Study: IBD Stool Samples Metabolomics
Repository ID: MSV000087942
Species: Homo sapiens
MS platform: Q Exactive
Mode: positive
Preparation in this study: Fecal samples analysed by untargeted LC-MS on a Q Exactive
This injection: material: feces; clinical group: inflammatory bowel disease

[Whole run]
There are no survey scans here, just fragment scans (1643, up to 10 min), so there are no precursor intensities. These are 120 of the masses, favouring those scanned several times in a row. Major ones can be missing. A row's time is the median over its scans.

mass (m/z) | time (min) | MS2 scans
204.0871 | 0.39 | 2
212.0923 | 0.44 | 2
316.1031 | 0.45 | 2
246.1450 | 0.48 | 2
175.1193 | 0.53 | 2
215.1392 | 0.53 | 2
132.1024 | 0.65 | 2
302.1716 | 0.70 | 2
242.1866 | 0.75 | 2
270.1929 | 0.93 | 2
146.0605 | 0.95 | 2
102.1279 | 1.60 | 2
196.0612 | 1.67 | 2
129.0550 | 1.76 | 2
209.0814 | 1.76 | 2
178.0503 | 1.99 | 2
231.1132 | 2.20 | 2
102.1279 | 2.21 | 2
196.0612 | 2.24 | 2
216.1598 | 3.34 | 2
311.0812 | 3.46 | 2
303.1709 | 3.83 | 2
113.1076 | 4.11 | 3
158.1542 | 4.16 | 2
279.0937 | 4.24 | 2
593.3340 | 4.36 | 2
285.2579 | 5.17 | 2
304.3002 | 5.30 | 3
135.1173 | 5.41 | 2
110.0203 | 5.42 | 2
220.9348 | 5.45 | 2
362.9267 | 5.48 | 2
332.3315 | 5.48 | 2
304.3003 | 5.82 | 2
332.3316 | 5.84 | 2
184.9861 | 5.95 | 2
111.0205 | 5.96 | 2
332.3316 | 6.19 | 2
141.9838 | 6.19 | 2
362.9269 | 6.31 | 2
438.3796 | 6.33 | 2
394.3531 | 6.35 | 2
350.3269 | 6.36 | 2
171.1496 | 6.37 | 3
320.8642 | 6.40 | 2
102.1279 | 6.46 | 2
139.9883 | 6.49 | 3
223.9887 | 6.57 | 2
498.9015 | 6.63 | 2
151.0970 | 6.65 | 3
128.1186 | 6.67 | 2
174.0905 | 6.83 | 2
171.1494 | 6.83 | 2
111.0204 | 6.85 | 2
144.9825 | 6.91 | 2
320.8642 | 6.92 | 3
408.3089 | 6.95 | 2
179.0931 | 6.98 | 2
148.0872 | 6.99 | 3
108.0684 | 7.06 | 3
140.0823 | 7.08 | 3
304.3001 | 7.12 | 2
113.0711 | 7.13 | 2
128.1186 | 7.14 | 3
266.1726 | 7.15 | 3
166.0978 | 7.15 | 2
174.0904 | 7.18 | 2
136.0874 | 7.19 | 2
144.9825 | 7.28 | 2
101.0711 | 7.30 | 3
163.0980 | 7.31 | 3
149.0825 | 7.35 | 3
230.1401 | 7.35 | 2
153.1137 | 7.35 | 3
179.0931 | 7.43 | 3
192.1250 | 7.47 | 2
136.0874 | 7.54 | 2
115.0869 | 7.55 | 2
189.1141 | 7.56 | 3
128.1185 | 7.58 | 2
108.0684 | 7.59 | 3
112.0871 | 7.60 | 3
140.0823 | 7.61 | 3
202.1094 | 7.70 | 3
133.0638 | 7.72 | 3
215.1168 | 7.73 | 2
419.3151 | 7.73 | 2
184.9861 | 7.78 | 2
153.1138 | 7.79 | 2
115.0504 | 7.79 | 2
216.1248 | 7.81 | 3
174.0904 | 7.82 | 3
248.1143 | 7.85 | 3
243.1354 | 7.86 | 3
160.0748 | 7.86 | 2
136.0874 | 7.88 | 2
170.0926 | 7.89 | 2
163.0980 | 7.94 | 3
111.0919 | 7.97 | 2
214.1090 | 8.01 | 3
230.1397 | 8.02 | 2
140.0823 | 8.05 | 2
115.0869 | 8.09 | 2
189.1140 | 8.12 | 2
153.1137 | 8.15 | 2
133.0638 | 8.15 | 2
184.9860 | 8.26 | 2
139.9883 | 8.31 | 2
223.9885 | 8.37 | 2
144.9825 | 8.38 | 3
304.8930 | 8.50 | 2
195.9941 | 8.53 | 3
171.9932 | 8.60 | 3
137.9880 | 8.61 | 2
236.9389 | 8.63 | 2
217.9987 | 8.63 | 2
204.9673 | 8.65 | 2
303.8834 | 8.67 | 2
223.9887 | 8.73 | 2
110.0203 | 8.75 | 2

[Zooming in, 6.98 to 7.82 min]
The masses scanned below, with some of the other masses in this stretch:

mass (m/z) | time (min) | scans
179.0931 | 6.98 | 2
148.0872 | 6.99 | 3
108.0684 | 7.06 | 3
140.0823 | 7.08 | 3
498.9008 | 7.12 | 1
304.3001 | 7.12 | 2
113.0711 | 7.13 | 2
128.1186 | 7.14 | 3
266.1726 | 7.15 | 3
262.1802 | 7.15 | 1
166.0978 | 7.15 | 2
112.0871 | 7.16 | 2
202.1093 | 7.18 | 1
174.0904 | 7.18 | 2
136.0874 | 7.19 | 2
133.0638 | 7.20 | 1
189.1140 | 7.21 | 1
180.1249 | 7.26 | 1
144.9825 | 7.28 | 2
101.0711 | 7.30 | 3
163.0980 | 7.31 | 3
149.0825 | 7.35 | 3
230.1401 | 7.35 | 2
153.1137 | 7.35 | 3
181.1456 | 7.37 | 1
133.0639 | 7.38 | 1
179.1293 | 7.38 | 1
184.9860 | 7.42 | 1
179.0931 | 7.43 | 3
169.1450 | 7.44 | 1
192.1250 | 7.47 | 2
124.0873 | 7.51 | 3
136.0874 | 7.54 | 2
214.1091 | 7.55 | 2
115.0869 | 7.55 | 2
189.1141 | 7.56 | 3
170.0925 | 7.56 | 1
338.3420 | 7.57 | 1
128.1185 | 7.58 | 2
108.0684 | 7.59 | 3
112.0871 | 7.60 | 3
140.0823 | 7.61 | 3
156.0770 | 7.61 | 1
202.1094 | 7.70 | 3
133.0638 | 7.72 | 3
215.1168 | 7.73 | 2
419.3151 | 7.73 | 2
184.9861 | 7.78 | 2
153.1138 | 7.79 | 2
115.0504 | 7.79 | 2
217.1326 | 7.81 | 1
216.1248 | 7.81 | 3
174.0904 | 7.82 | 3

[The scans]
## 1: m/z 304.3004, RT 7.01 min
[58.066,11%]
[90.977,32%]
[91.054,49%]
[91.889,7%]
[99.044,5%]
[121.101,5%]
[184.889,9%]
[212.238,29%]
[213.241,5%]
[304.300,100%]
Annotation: Tentatively Benzododecinium, CCCCCCCCCCCC[N+](C)(C)Cc1ccccc1 or a related isomer (C21H38N, [M]+). The call may need more than this one scan.
Peaks: m/z 58.066 C3H8N+ | m/z 91.054 C7H7+ | m/z 121.101 C9H13+ | m/z 212.238 C14H30N+ (loss of C7H8) | m/z 304.300 C21H38N+ precursor

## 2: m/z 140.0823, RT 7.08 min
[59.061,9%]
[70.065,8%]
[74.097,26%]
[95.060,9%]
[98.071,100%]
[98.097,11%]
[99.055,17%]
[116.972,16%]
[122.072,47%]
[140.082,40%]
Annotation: C6H10N3O+; most likely C6H9N3O as [M+H]+. No structure assigned. Class: Organonitrogen compounds.
Peaks: m/z 59.061 C2H7N2+ (loss of C4H3NO) | m/z 70.065 C4H8N+ (loss of C2H2N2O) | m/z 95.060 C5H7N2+ (loss of CH3NO) | m/z 98.071 C4H8N3+ (loss of C2H2O) | m/z 99.055 C4H7N2O+ (loss of C2H3N) | m/z 122.072 C6H8N3+ (loss of H2O) | m/z 140.082 C6H10N3O+ precursor

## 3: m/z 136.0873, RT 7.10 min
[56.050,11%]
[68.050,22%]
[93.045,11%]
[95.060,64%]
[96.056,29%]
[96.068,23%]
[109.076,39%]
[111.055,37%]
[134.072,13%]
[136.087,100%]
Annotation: The ion is C7H10N3+.
Peaks: m/z 56.050 C3H6N+ (loss of C4H4N2) | m/z 68.050 C4H6N+ (loss of C3H4N2) | m/z 93.045 C5H5N2+ (loss of C2H5N) | m/z 95.060 C5H7N2+ (loss of C2H3N) | m/z 96.056 C4H6N3+ (loss of C3H4) | m/z 109.076 C6H9N2+ (loss of HCN) | m/z 136.087 C7H10N3+ precursor

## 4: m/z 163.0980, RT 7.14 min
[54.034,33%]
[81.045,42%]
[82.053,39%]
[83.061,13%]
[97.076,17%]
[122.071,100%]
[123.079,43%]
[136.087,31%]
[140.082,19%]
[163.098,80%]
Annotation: The ion is C8H11N4+.
Peaks: m/z 54.034 C3H4N+ | m/z 81.045 C4H5N2+ (loss of C4H6N2) | m/z 83.061 C4H7N2+ (loss of C4H4N2) | m/z 97.076 C5H9N2+ (loss of C3H2N2) | m/z 122.071 C6H8N3+ (loss of C2H3N) | m/z 123.079 C6H9N3+• | m/z 136.087 C7H10N3+ (loss of HCN) | m/z 163.098 C8H11N4+ precursor

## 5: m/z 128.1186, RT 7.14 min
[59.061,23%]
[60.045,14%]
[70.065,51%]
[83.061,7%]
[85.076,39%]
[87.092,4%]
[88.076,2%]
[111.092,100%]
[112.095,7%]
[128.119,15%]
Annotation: The ion is C6H14N3+.
Possible structures for C6H13N3 [M+H]+ (probability): 2-(2-methyl-4,5-dihydroimidazol-1-yl)ethanamine, CC1=NCCN1CCN: 0.10 | not listed: 0.90
Peaks: m/z 59.061 C2H7N2+ (loss of C4H7N) | m/z 70.065 C4H8N+ (loss of C2H6N2) | m/z 83.061 C4H7N2+ (loss of C2H7N) | m/z 85.076 C4H9N2+ (loss of C2H5N) | m/z 111.092 C6H11N2+ (loss of NH3) | m/z 128.119 C6H14N3+ precursor

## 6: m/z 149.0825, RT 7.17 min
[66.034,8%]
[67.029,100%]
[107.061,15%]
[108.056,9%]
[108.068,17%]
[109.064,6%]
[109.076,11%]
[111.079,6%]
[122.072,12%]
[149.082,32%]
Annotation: The ion is C7H9N4+.
Peaks: m/z 66.034 C4H4N+ (loss of C3H5N3) | m/z 67.029 C3H3N2+ (loss of C4H6N2) | m/z 107.061 C6H7N2+ (loss of CH2N2) | m/z 108.056 C5H6N3+ (loss of C2H3N) | m/z 108.068 C6H8N2+• | m/z 109.076 C6H9N2+ (loss of CN2) | m/z 122.072 C6H8N3+ (loss of HCN) | m/z 149.082 C7H9N4+ precursor

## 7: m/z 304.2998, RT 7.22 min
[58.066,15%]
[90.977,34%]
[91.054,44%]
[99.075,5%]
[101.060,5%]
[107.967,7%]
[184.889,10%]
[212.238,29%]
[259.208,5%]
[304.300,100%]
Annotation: Benzododecinium, CCCCCCCCCCCC[N+](C)(C)Cc1ccccc1 or a close isomer (C21H38N, [M]+). Class: Benzene and substituted derivatives.
Possible structures for C21H38N [M]+ (probability): Benzododecinium, CCCCCCCCCCCC[N+](C)(C)Cc1ccccc1: 0.39 | not listed: 0.61
Peaks: m/z 58.066 C3H8N+ | m/z 91.054 C7H7+ | m/z 212.238 C14H30N+ (loss of C7H8) | m/z 304.300 C21H38N+ precursor

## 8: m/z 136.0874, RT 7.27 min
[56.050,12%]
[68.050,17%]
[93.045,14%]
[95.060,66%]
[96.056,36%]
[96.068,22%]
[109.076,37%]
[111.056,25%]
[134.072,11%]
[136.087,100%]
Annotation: The ion is C7H10N3+.
Peaks: m/z 56.050 C3H6N+ (loss of C4H4N2) | m/z 68.050 C4H6N+ (loss of C3H4N2) | m/z 93.045 C5H5N2+ (loss of C2H5N) | m/z 95.060 C5H7N2+ (loss of C2H3N) | m/z 96.056 C4H6N3+ (loss of C3H4) | m/z 109.076 C6H9N2+ (loss of HCN) | m/z 136.087 C7H10N3+ precursor

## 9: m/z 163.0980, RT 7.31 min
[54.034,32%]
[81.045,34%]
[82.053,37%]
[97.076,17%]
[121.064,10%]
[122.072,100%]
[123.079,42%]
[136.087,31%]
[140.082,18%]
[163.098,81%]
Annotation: The ion is C8H11N4+.
Peaks: m/z 54.034 C3H4N+ | m/z 81.045 C4H5N2+ (loss of C4H6N2) | m/z 97.076 C5H9N2+ (loss of C3H2N2) | m/z 122.072 C6H8N3+ (loss of C2H3N) | m/z 123.079 C6H9N3+• | m/z 136.087 C7H10N3+ (loss of HCN) | m/z 163.098 C8H11N4+ precursor

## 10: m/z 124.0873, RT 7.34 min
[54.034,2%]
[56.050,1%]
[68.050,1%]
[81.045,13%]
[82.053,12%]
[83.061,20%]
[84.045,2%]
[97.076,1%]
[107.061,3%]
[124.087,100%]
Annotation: The ion is C6H10N3+.
Peaks: m/z 54.034 C3H4N+ (loss of C3H6N2) | m/z 56.050 C3H6N+ (loss of C3H4N2) | m/z 68.050 C4H6N+ (loss of C2H4N2) | m/z 81.045 C4H5N2+ (loss of C2H5N) | m/z 83.061 C4H7N2+ (loss of C2H3N) | m/z 97.076 C5H9N2+ (loss of HCN) | m/z 107.061 C6H7N2+ (loss of NH3) | m/z 124.087 C6H10N3+ precursor

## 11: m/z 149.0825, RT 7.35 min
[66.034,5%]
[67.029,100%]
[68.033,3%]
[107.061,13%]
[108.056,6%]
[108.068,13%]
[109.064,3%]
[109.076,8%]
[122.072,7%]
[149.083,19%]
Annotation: The ion is C7H9N4+.
Peaks: m/z 66.034 C4H4N+ (loss of C3H5N3) | m/z 67.029 C3H3N2+ (loss of C4H6N2) | m/z 107.061 C6H7N2+ (loss of CH2N2) | m/z 108.056 C5H6N3+ (loss of C2H3N) | m/z 108.068 C6H8N2+• | m/z 109.076 C6H9N2+ (loss of CN2) | m/z 122.072 C6H8N3+ (loss of HCN) | m/z 149.083 C7H9N4+ precursor

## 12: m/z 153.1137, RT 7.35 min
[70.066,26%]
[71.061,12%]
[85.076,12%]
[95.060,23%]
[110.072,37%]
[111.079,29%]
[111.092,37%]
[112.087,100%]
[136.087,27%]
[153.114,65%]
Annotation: The ion is C7H13N4+.
Peaks: m/z 70.066 C4H8N+ (loss of C3H5N3) | m/z 71.061 C3H7N2+ (loss of C4H6N2) | m/z 85.076 C4H9N2+ (loss of C3H4N2) | m/z 95.060 C5H7N2+ (loss of C2H6N2) | m/z 110.072 C5H8N3+ (loss of C2H5N) | m/z 111.092 C6H11N2+ (loss of CH2N2) | m/z 112.087 C5H10N3+ (loss of C2H3N) | m/z 136.087 C7H10N3+ (loss of NH3) | m/z 153.114 C7H13N4+ precursor

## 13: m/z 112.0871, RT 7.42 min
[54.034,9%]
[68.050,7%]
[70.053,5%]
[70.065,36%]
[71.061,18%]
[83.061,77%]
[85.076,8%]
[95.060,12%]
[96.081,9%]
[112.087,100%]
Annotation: The ion is C5H10N3+.
Peaks: m/z 54.034 C3H4N+ (loss of C2H6N2) | m/z 68.050 C4H6N+ (loss of CH4N2) | m/z 70.065 C4H8N+ (loss of CH2N2) | m/z 71.061 C3H7N2+ (loss of C2H3N) | m/z 83.061 C4H7N2+ (loss of CH3N) | m/z 85.076 C4H9N2+ (loss of HCN) | m/z 95.060 C5H7N2+ (loss of NH3) | m/z 112.087 C5H10N3+ precursor

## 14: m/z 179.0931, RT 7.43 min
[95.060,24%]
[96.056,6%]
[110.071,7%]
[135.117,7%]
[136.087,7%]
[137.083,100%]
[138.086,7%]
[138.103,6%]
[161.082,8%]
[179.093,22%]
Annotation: The ion is C8H11N4O+.
Peaks: m/z 95.060 C5H7N2+ (loss of C3H4N2O) | m/z 96.056 C4H6N3+ (loss of C4H5NO) | m/z 110.071 C5H8N3+ (loss of C3H3NO) | m/z 136.087 C7H10N3+ (loss of HNCO) | m/z 137.083 C6H9N4+ (loss of C2H2O) | m/z 161.082 C8H9N4+ (loss of H2O) | m/z 179.093 C8H11N4O+ precursor

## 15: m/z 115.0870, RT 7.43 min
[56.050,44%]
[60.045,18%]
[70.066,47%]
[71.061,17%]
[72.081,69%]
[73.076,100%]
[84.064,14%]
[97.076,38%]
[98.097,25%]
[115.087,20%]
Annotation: C5H11N2O+; most likely C5H10N2O as [M+H]+. No structure assigned.
Peaks: m/z 56.050 C3H6N+ (loss of C2H5NO) | m/z 60.045 C2H6NO+ (loss of C3H5N) | m/z 70.066 C4H8N+ (loss of CH3NO) | m/z 71.061 C3H7N2+ (loss of C2H4O) | m/z 72.081 C4H10N+ (loss of HNCO) | m/z 73.076 C3H9N2+ (loss of C2H2O) | m/z 97.076 C5H9N2+ (loss of H2O) | m/z 115.087 C5H11N2O+ precursor

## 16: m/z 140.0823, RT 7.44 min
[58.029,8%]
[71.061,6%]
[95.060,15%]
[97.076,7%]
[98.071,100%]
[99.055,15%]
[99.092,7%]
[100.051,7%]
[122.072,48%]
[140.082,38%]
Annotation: C6H10N3O+; most likely C6H9N3O as [M+H]+. No structure assigned.
Peaks: m/z 58.029 C2H4NO+ (loss of C4H6N2) | m/z 71.061 C3H7N2+ (loss of C3H3NO) | m/z 95.060 C5H7N2+ (loss of CH3NO) | m/z 97.076 C5H9N2+ (loss of HNCO) | m/z 98.071 C4H8N3+ (loss of C2H2O) | m/z 99.055 C4H7N2O+ (loss of C2H3N) | m/z 100.051 C3H6N3O+ (loss of C3H4) | m/z 122.072 C6H8N3+ (loss of H2O) | m/z 140.082 C6H10N3O+ precursor

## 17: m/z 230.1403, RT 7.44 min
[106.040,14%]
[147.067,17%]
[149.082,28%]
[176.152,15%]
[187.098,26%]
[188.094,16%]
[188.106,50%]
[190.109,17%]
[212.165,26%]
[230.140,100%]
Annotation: The ion is C12H16N5+. This ion alone may not settle the call.
Peaks: m/z 106.040 C5H4N3+ | m/z 147.067 C7H7N4+ (loss of C5H9N) | m/z 149.082 C7H9N4+ (loss of C5H7N) | m/z 187.098 C10H11N4+ (loss of C2H5N) | m/z 188.094 C9H10N5+ (loss of C3H6) | m/z 188.106 C10H12N4+• | m/z 190.109 C9H12N5+ (loss of C3H4) | m/z 230.140 C12H16N5+ precursor

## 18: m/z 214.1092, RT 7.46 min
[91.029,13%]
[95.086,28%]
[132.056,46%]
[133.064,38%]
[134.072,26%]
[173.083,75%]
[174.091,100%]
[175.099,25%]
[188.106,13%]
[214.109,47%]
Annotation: The ion is C11H12N5+.
Peaks: m/z 91.029 C5H3N2+ | m/z 132.056 C7H6N3+ (loss of C4H6N2) | m/z 133.064 C7H7N3+• | m/z 134.072 C7H8N3+ (loss of C4H4N2) | m/z 173.083 C9H9N4+ (loss of C2H3N) | m/z 174.091 C9H10N4+• | m/z 175.099 C9H11N4+ (loss of C2HN) | m/z 188.106 C10H12N4+• | m/z 214.109 C11H12N5+ precursor

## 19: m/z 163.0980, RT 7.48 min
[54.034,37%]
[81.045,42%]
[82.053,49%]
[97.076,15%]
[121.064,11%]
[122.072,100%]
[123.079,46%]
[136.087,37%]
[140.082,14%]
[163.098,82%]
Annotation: The ion is C8H11N4+.
Peaks: m/z 54.034 C3H4N+ | m/z 81.045 C4H5N2+ (loss of C4H6N2) | m/z 97.076 C5H9N2+ (loss of C3H2N2) | m/z 121.064 C6H7N3+• | m/z 122.072 C6H8N3+ (loss of C2H3N) | m/z 123.079 C6H9N3+• | m/z 136.087 C7H10N3+ (loss of HCN) | m/z 163.098 C8H11N4+ precursor

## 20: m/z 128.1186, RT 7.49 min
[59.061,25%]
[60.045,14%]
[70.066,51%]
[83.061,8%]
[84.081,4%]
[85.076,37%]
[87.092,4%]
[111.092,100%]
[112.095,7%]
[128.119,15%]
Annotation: The ion is C6H14N3+.
Possible structures for C6H13N3 [M+H]+ (probability): 2-(2-methyl-4,5-dihydroimidazol-1-yl)ethanamine, CC1=NCCN1CCN: 0.10 | not listed: 0.90
Peaks: m/z 59.061 C2H7N2+ (loss of C4H7N) | m/z 70.066 C4H8N+ (loss of C2H6N2) | m/z 83.061 C4H7N2+ (loss of C2H7N) | m/z 84.081 C5H10N+ (loss of CH4N2) | m/z 85.076 C4H9N2+ (loss of C2H5N) | m/z 111.092 C6H11N2+ (loss of NH3) | m/z 128.119 C6H14N3+ precursor

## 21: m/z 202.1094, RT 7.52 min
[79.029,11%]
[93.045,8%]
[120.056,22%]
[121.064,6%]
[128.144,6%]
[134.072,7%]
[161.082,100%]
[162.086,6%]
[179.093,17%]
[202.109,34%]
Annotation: The ion is C10H12N5+.
Peaks: m/z 79.029 C4H3N2+ | m/z 93.045 C5H5N2+ | m/z 120.056 C6H6N3+ (loss of C4H6N2) | m/z 134.072 C7H8N3+ (loss of C3H4N2) | m/z 161.082 C8H9N4+ (loss of C2H3N) | m/z 202.109 C10H12N5+ precursor

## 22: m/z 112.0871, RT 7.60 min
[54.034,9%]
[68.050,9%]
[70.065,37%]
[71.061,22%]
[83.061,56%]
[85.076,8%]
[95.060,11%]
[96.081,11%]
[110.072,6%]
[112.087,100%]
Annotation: The ion is C5H10N3+.
Peaks: m/z 54.034 C3H4N+ (loss of C2H6N2) | m/z 68.050 C4H6N+ (loss of CH4N2) | m/z 70.065 C4H8N+ (loss of CH2N2) | m/z 71.061 C3H7N2+ (loss of C2H3N) | m/z 83.061 C4H7N2+ (loss of CH3N) | m/z 85.076 C4H9N2+ (loss of HCN) | m/z 95.060 C5H7N2+ (loss of NH3) | m/z 112.087 C5H10N3+ precursor

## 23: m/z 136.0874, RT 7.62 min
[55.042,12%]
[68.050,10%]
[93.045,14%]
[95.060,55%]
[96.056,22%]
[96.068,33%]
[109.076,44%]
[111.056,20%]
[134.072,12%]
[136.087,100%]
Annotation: The ion is C7H10N3+.
Peaks: m/z 68.050 C4H6N+ (loss of C3H4N2) | m/z 93.045 C5H5N2+ (loss of C2H5N) | m/z 95.060 C5H7N2+ (loss of C2H3N) | m/z 96.056 C4H6N3+ (loss of C3H4) | m/z 109.076 C6H9N2+ (loss of HCN) | m/z 136.087 C7H10N3+ precursor

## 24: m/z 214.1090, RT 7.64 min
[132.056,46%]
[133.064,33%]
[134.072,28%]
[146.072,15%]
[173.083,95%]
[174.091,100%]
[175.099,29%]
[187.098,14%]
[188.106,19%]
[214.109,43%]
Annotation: The ion is C11H12N5+.
Peaks: m/z 132.056 C7H6N3+ (loss of C4H6N2) | m/z 133.064 C7H7N3+• | m/z 134.072 C7H8N3+ (loss of C4H4N2) | m/z 146.072 C8H8N3+ (loss of C3H4N2) | m/z 173.083 C9H9N4+ (loss of C2H3N) | m/z 174.091 C9H10N4+• | m/z 175.099 C9H11N4+ (loss of C2HN) | m/z 187.098 C10H11N4+ (loss of HCN) | m/z 188.106 C10H12N4+• | m/z 214.109 C11H12N5+ precursor

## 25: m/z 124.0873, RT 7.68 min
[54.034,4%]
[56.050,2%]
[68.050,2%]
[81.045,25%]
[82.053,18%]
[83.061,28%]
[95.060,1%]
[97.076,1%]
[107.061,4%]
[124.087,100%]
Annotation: The ion is C6H10N3+.
Peaks: m/z 54.034 C3H4N+ (loss of C3H6N2) | m/z 56.050 C3H6N+ (loss of C3H4N2) | m/z 68.050 C4H6N+ (loss of C2H4N2) | m/z 81.045 C4H5N2+ (loss of C2H5N) | m/z 83.061 C4H7N2+ (loss of C2H3N) | m/z 95.060 C5H7N2+ (loss of CH3N) | m/z 97.076 C5H9N2+ (loss of HCN) | m/z 107.061 C6H7N2+ (loss of NH3) | m/z 124.087 C6H10N3+ precursor

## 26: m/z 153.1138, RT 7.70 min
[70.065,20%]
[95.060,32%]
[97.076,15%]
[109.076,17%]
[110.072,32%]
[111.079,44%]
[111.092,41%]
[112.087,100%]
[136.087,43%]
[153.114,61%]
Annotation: The ion is C7H13N4+.
Peaks: m/z 70.065 C4H8N+ (loss of C3H5N3) | m/z 95.060 C5H7N2+ (loss of C2H6N2) | m/z 97.076 C5H9N2+ (loss of C2H4N2) | m/z 109.076 C6H9N2+ (loss of CH4N2) | m/z 110.072 C5H8N3+ (loss of C2H5N) | m/z 111.092 C6H11N2+ (loss of CH2N2) | m/z 112.087 C5H10N3+ (loss of C2H3N) | m/z 136.087 C7H10N3+ (loss of NH3) | m/z 153.114 C7H13N4+ precursor

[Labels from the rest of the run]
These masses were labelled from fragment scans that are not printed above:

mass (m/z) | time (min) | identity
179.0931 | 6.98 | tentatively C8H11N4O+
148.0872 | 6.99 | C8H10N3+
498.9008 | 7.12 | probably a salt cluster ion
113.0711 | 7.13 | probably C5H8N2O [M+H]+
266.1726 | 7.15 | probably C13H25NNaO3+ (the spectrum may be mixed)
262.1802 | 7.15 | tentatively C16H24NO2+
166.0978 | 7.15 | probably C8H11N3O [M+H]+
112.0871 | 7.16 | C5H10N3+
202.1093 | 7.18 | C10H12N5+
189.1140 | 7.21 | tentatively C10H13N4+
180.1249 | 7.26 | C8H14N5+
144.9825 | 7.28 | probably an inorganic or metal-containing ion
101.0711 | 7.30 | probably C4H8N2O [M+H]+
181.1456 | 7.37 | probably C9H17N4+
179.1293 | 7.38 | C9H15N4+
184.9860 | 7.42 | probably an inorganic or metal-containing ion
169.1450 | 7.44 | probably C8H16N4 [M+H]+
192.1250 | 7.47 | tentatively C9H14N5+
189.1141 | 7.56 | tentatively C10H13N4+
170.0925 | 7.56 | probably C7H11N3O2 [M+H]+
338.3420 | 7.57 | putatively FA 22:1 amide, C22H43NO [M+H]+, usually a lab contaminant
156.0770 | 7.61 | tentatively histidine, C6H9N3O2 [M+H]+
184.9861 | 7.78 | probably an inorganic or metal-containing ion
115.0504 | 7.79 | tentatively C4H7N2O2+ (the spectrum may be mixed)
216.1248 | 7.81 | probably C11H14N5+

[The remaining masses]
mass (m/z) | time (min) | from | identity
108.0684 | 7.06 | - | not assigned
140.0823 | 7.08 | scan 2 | probably C6H9N3O [M+H]+
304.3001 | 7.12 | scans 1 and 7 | Benzododecinium or an isomer, C21H38N [M]+, usually a lab contaminant
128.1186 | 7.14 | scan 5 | C6H14N3+
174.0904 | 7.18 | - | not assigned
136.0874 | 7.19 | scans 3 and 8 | C7H10N3+
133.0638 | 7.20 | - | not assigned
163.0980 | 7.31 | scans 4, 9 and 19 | C8H11N4+
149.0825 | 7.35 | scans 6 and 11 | C7H9N4+
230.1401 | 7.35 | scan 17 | probably C12H16N5+
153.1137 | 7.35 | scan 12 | C7H13N4+
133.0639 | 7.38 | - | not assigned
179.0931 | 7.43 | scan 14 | C8H11N4O+
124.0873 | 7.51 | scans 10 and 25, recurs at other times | C6H10N3+ (perhaps background, or a peak's tail)
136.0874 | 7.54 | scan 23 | C7H10N3+
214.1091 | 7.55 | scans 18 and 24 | C11H12N5+
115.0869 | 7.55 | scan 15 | probably C5H10N2O [M+H]+
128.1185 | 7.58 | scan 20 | C6H14N3+
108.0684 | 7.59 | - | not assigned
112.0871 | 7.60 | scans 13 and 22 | C5H10N3+
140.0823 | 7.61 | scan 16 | probably C6H9N3O [M+H]+
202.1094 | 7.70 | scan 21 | C10H12N5+
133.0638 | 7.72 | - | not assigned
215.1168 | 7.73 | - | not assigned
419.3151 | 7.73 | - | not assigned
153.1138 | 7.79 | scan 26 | C7H13N4+
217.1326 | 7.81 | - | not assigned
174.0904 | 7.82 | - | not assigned